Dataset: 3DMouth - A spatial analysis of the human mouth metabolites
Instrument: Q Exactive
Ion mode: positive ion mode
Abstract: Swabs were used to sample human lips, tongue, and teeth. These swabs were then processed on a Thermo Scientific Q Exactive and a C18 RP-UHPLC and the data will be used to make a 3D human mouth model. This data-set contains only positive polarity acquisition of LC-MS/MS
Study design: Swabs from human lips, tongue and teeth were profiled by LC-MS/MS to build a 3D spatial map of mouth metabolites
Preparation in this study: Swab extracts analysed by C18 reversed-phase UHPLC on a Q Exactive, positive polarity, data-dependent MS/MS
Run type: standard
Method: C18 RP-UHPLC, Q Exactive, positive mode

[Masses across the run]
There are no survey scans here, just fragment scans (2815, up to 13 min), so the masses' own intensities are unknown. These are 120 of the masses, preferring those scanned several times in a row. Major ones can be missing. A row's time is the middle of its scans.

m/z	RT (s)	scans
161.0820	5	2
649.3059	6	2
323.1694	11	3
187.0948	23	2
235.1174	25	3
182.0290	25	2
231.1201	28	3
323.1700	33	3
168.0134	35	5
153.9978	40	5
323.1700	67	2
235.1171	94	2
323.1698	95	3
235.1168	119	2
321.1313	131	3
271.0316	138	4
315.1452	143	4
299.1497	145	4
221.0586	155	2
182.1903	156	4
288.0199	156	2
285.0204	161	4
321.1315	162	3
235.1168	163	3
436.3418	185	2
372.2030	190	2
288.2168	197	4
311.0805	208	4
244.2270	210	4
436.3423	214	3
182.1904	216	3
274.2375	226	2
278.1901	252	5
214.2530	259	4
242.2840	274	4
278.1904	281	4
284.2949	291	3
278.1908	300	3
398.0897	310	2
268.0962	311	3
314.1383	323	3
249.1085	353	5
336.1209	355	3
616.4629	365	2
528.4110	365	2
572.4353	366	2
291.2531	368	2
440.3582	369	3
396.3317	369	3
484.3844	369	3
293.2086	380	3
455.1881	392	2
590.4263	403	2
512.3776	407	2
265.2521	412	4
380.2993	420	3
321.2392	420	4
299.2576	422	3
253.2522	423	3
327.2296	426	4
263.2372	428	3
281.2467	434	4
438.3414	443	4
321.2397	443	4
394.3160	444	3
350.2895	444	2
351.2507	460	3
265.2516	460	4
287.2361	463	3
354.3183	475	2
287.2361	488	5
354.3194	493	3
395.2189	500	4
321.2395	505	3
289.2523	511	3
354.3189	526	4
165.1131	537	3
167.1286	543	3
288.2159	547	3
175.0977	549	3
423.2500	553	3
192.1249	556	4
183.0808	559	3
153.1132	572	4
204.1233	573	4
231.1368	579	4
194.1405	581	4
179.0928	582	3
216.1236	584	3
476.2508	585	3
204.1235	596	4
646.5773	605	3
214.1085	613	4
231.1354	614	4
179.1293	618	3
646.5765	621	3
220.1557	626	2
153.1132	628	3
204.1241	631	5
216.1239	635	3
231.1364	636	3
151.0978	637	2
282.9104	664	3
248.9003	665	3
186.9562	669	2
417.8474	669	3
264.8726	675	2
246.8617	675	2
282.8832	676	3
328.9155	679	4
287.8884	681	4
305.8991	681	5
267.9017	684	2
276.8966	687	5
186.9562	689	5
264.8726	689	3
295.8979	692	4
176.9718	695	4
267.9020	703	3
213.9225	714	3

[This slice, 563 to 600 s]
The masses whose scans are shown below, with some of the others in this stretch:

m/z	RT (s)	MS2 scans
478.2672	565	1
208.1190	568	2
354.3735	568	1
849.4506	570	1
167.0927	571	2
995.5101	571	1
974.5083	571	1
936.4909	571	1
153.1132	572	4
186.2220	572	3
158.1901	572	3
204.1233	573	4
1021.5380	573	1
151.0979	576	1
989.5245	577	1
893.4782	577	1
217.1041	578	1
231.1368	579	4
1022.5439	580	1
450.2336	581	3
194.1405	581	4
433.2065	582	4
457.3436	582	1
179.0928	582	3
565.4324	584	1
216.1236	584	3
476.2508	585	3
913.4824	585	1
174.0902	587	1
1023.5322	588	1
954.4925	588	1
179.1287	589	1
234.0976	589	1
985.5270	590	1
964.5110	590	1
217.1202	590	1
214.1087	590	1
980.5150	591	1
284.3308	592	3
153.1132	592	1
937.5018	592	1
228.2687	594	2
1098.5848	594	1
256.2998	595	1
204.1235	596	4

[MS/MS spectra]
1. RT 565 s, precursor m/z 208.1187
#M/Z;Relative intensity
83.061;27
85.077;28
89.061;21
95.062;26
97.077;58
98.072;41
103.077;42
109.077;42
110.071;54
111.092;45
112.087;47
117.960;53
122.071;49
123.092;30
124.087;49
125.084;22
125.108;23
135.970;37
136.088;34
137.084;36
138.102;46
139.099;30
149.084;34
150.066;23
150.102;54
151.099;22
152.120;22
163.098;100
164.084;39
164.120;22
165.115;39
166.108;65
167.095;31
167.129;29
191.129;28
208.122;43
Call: Ion formula C9H14N5O+; adduct and structure open. This ion alone may not settle the call.
Fragment ions:
  m/z 83.061 C4H7N2+
  m/z 85.077 C4H9N2+
  m/z 95.062 C5H7N2+
  m/z 97.077 C5H9N2+
  m/z 98.072 C4H8N3+
  m/z 109.077 C6H9N2+ (loss of C3H5N3O)
  m/z 110.071 C5H8N3+ (loss of C4H6N2O)
  m/z 111.092 C6H11N2+ (loss of C3H3N3O)
  m/z 112.087 C5H10N3+ (loss of C4H4N2O)
  m/z 122.071 C6H8N3+ (loss of C3H6N2O)
  m/z 123.092 C7H11N2+ (loss of C2H3N3O)
  m/z 124.087 C6H10N3+ (loss of C3H4N2O)
  m/z 125.084 C5H9N4+ (loss of C4H5NO)
  m/z 125.108 C7H13N2+ (loss of C2HN3O)
  m/z 136.088 C7H10N3+ (loss of C2H4N2O)
  m/z 137.084 C6H9N4+ (loss of C3H5NO)
  m/z 138.102 C7H12N3+ (loss of C2H2N2O)
  m/z 139.099 C6H11N4+ (loss of C3H3NO)
  m/z 150.066 C7H8N3O+ (loss of C2H6N2)
  m/z 150.102 C8H12N3+ (loss of CH2N2O)
  m/z 151.099 C7H11N4+ (loss of C2H3NO)
  m/z 152.120 C8H14N3+ (loss of CN2O)
  m/z 163.098 C8H11N4+ (loss of CH3NO)
  m/z 164.084 C8H10N3O+ (loss of CH4N2)
  m/z 165.115 C8H13N4+ (loss of HNCO)
  m/z 166.108 C7H12N5+ (loss of C2H2O)
  m/z 167.095 C7H11N4O+ (loss of C2H3N)
  m/z 208.122 C9H14N5O+ (precursor)

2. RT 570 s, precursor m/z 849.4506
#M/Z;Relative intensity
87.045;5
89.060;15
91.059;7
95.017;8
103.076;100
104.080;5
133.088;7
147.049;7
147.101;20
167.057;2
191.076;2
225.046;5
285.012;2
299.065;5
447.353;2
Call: Low-mass fragments fit 89.060 C4H9O2+, 87.045 C4H7O2+. Often a marker: 89.060 (polyethylene glycol unit); isomers are possible. No formula scored well. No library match.

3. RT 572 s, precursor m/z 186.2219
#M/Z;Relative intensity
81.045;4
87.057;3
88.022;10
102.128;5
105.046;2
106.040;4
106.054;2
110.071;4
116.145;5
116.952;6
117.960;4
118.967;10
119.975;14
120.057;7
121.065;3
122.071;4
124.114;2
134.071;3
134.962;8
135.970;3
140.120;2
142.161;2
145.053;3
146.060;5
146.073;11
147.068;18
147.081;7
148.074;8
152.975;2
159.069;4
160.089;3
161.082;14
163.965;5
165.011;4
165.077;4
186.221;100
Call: Ion formula probably C12H28N+. May be an in-source fragment.

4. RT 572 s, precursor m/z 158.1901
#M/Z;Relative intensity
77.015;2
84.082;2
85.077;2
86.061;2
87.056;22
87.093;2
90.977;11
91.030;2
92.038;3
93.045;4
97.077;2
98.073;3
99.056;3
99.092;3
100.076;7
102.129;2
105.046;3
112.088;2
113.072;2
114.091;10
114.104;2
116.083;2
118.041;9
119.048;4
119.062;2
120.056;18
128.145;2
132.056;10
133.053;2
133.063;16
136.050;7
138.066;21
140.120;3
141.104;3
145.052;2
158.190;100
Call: Low-mass fragments fit 128.145 C8H18N+, 102.129 C6H16N+. No formula scored well. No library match.

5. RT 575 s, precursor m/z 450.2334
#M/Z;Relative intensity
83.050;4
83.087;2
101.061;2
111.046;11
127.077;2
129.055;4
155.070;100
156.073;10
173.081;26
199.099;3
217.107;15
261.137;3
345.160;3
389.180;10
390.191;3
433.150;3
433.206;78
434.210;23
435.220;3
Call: [M+NH4]+ of C20H32O10, probably 1,4,7,14,17,20-hexaoxacyclohexacosane-8,13,21,26-tetrone, O=C1CCCCC(=O)OCCOCCOC(=O)CCCCC(=O)OCCOCCO1. Class: Carboxylic acids and derivatives.
Chance of each structure for C20H32O10 [M+NH4]+:
  1,4,7,14,17,20-hexaoxacyclohexacosane-8,13,21,26-tetrone, O=C1CCCCC(=O)OCCOCCOC(=O)CCCCC(=O)OCCOCCO1 (74%)
  not listed (26%)
Fragment ions:
  m/z 111.046 C6H7O2+
  m/z 129.055 C6H9O3+
  m/z 155.070 C8H11O3+
  m/z 173.081 C8H13O4+
  m/z 217.107 C10H17O5+
  m/z 389.180 C18H29O9+ (loss of C2H7NO)
  m/z 433.206 C20H33O10+ (loss of NH3)

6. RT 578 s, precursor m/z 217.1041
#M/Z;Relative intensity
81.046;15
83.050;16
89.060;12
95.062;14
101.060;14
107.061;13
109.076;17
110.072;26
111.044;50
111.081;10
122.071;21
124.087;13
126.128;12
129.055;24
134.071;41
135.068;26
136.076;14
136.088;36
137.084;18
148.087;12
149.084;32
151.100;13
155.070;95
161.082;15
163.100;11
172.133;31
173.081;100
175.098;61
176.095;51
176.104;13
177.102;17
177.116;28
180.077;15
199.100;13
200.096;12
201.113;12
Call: Tentatively Azimexon, CC(C)(N1CC1C#N)N1CC1C(N)=O (C9H14N4O, [M+Na]+). A better scan would help confirm this.
Chance of each structure for C9H14N4O [M+Na]+:
  Azimexon, CC(C)(N1CC1C#N)N1CC1C(N)=O (56%)
  not listed (44%)
Fragment ions:
  m/z 81.046 C4H5N2+
  m/z 83.050 C5H7O+
  m/z 95.062 C5H7N2+
  m/z 107.061 C6H7N2+
  m/z 109.076 C6H9N2+
  m/z 110.072 C5H8N3+
  m/z 111.081 C7H11O+
  m/z 122.071 C6H8N3+ (loss of C3H6NNaO)
  m/z 124.087 C6H10N3+ (loss of C3H4NNaO)
  m/z 134.071 C7H8N3+ (loss of C2H6NNaO)
  m/z 135.068 C6H7N4+ (loss of C3H7NaO)
  m/z 136.076 C8H10NO+ (loss of CH4N3Na)
  m/z 136.088 C7H10N3+ (loss of C2H4NNaO)
  m/z 137.084 C6H9N4+ (loss of C3H5NaO)
  m/z 148.087 C8H10N3+ (loss of CH4NNaO)
  m/z 163.100 C8H11N4+ (loss of CH3NaO)
  m/z 173.081 C7H10N4Na+ (loss of C2H4O)
  m/z 177.116 C9H13N4+ (loss of HNaO)

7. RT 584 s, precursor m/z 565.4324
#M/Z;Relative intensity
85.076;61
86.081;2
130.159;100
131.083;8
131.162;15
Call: Low-mass fragments fit 130.159 C8H20N+, 85.076 C4H9N2+. No formula scored well. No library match.

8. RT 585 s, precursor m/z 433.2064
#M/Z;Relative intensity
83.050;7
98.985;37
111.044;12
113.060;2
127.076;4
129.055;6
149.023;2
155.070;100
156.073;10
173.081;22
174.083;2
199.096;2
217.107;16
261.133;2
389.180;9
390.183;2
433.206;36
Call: Tentatively 1,4,7,14,17,20-hexaoxacyclohexacosane-8,13,21,26-tetrone, O=C1CCCCC(=O)OCCOCCOC(=O)CCCCC(=O)OCCOCCO1 (C20H32O10, [M+H]+). Class: Carboxylic acids and derivatives.
Chance of each structure for C20H32O10 [M+H]+:
  1,4,7,14,17,20-hexaoxacyclohexacosane-8,13,21,26-tetrone, O=C1CCCCC(=O)OCCOCCOC(=O)CCCCC(=O)OCCOCCO1 (66%)
  not listed (34%)
Fragment ions:
  m/z 83.050 C5H7O+
  m/z 111.044 C6H7O2+
  m/z 127.076 C7H11O2+
  m/z 129.055 C6H9O3+
  m/z 155.070 C8H11O3+
  m/z 173.081 C8H13O4+
  m/z 217.107 C10H17O5+
  m/z 389.180 C18H29O9+ (loss of C2H4O)
  m/z 433.206 C20H33O10+ (precursor)

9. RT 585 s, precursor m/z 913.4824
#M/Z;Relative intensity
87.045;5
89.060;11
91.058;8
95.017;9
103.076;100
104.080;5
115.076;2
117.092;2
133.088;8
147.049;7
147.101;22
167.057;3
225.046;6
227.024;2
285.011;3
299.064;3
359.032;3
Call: Low-mass fragments fit 89.060 C4H9O2+, 87.045 C4H7O2+. No formula scored well. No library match.

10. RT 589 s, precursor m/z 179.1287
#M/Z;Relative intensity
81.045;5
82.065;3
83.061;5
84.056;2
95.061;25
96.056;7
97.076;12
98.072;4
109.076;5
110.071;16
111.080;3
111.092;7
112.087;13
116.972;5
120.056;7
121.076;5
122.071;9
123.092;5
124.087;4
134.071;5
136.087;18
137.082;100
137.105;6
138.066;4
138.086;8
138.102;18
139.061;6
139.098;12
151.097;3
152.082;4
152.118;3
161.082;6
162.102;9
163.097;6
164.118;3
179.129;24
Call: Ion formula C9H15N4+; adduct and structure open. A better scan would help confirm this.
Fragment ions:
  m/z 81.045 C4H5N2+ (loss of C5H10N2)
  m/z 83.061 C4H7N2+ (loss of C5H8N2)
  m/z 95.061 C5H7N2+ (loss of C4H8N2)
  m/z 96.056 C4H6N3+ (loss of C5H9N)
  m/z 97.076 C5H9N2+ (loss of C4H6N2)
  m/z 109.076 C6H9N2+ (loss of C3H6N2)
  m/z 110.071 C5H8N3+ (loss of C4H7N)
  m/z 111.092 C6H11N2+ (loss of C3H4N2)
  m/z 112.087 C5H10N3+ (loss of C4H5N)
  m/z 120.056 C6H6N3+ (loss of C3H9N)
  m/z 121.076 C7H9N2+ (loss of C2H6N2)
  m/z 122.071 C6H8N3+ (loss of C3H7N)
  m/z 123.092 C7H11N2+ (loss of C2H4N2)
  m/z 124.087 C6H10N3+ (loss of C3H5N)
  m/z 134.071 C7H8N3+ (loss of C2H7N)
  m/z 136.087 C7H10N3+ (loss of C2H5N)
  m/z 137.082 C6H9N4+ (loss of C3H6)
  m/z 138.102 C7H12N3+ (loss of C2H3N)
  m/z 139.098 C6H11N4+ (loss of C3H4)
  m/z 162.102 C9H12N3+ (loss of NH3)
  m/z 163.097 C8H11N4+ (loss of CH4)
  m/z 179.129 C9H15N4+ (precursor)

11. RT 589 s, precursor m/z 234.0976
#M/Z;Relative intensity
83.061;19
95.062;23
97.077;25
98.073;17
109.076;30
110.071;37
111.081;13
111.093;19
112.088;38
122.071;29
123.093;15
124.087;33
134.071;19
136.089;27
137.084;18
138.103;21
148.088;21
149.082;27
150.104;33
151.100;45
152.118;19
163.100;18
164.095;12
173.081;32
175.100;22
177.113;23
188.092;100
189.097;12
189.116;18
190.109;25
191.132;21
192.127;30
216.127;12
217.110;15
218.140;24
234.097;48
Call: Precursor loses CO2 to 190.109, CH2O2 to 188.092. Low-mass fragments fit 111.093 C6H11N2+, 97.077 C5H9N2+, 95.062 C5H7N2+, 83.061 C4H7N2+. No formula scored well. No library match.

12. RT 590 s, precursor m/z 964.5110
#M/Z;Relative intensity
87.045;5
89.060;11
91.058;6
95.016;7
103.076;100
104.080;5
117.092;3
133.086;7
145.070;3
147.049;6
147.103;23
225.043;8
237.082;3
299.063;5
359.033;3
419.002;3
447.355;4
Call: Low-mass fragments fit 89.060 C4H9O2+, 87.045 C4H7O2+. No formula scored well. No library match.

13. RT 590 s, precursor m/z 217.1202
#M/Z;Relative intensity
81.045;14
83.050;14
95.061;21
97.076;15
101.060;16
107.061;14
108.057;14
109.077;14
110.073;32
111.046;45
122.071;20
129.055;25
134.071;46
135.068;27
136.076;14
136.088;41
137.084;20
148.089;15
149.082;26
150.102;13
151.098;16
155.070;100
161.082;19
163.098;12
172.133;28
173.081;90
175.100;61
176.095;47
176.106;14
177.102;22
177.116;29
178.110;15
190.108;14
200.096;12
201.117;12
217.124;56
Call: Low-mass fragments fit 109.077 C6H9N2+, 81.045 C4H5N2+. No formula scored well. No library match.

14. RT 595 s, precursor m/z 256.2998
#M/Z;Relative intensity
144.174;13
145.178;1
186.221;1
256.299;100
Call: Ion formula C17H38N+; adduct and structure open. Class: Organonitrogen compounds.
Fragment ions:
  m/z 144.174 C9H22N+
  m/z 186.221 C12H28N+ (loss of C5H10)
  m/z 256.299 C17H38N+ (precursor)

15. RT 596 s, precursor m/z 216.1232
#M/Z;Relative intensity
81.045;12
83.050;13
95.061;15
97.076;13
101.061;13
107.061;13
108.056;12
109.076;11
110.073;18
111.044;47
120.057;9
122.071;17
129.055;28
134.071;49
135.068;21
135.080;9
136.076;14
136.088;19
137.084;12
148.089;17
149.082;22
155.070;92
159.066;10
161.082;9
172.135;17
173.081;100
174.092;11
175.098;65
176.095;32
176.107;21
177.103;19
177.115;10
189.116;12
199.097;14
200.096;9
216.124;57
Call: Ion formula probably C9H15N5Na+. This ion alone may not settle the call.
Fragment ions:
  m/z 81.045 C4H5N2+
  m/z 95.061 C5H7N2+
  m/z 97.076 C5H9N2+
  m/z 107.061 C6H7N2+
  m/z 108.056 C5H6N3+
  m/z 109.076 C6H9N2+
  m/z 110.073 C5H8N3+
  m/z 120.057 C6H6N3+ (loss of C3H9N2Na)
  m/z 122.071 C6H8N3+ (loss of C3H7N2Na)
  m/z 134.071 C7H8N3+ (loss of C2H7N2Na)
  m/z 135.068 C6H7N4+ (loss of C3H8NNa)
  m/z 136.088 C7H10N3+ (loss of C2H5N2Na)
  m/z 137.084 C6H9N4+ (loss of C3H6NNa)
  m/z 148.089 C8H10N3+ (loss of CH5N2Na)
  m/z 159.066 C6H8N4Na+ (loss of C3H7N)
  m/z 161.082 C8H9N4+
  m/z 173.081 C7H10N4Na+ (loss of C2H5N)
  m/z 177.115 C9H13N4+ (loss of H2NNa)
  m/z 199.097 C9H12N4Na+ (loss of NH3)
  m/z 216.124 C9H15N5Na+ (precursor)

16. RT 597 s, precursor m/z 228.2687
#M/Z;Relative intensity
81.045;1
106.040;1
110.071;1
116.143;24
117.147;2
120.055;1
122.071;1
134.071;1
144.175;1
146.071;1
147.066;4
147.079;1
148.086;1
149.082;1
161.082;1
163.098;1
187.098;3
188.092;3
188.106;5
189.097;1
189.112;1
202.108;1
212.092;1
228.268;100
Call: Ion formula C15H34N+; adduct and structure open. Class: Organonitrogen compounds.
Fragment ions:
  m/z 116.143 C7H18N+
  m/z 228.268 C15H34N+ (precursor)

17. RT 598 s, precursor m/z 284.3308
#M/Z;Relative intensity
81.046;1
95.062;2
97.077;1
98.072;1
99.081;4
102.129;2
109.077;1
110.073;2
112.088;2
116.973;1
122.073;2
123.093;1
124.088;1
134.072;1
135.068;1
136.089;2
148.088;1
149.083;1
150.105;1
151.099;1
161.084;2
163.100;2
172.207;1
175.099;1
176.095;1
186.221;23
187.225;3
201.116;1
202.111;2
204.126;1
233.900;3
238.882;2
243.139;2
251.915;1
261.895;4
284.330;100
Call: Ion formula probably C19H42N+. A better scan would help confirm this.
Fragment ions:
  m/z 102.129 C6H16N+
  m/z 172.207 C11H26N+
  m/z 186.221 C12H28N+ (loss of C7H14)
  m/z 284.330 C19H42N+ (precursor)

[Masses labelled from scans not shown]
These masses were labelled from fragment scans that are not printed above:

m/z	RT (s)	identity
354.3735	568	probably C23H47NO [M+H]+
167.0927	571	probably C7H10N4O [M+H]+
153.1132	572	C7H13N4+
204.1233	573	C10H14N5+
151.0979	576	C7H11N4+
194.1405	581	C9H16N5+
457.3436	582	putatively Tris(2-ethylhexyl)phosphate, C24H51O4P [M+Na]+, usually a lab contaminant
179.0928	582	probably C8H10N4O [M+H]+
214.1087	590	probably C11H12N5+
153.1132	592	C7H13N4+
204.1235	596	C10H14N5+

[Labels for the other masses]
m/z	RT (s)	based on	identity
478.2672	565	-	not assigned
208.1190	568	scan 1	probably C9H14N5O+
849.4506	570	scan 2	not assigned
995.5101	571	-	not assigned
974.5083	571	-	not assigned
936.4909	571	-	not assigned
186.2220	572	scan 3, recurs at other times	tentatively C12H28N+ (perhaps background, or a peak's tail)
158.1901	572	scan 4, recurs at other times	not assigned (perhaps background, or a peak's tail)
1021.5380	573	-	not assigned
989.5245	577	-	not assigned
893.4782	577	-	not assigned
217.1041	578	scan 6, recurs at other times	tentatively Azimexon, C9H14N4O [M+Na]+ (perhaps background, or a peak's tail)
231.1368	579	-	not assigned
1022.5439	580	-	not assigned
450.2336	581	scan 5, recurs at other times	likely 1,4,7,14,17,20-hexaoxacyclohexacosane-8,13,21,26-tetrone, C20H32O10 [M+NH4]+, usually a lab contaminant (perhaps background, or a peak's tail)
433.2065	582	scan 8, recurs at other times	tentatively 1,4,7,14,17,20-hexaoxacyclohexacosane-8,13,21,26-tetrone, C20H32O10 [M+H]+, usually a lab contaminant (perhaps background, or a peak's tail)
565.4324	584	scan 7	not assigned
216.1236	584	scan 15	tentatively C9H15N5Na+
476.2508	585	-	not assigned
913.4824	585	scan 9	not assigned
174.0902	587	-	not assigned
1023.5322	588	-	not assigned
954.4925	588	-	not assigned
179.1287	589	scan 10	probably C9H15N4+
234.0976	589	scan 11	not assigned
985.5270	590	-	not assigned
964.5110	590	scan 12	not assigned
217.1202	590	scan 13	not assigned
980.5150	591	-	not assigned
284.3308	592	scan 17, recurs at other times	tentatively C19H42N+ (perhaps background, or a peak's tail)
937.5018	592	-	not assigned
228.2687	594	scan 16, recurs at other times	C15H34N+ (perhaps background, or a peak's tail)
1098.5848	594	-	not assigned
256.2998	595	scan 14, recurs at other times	C17H38N+ (perhaps background, or a peak's tail)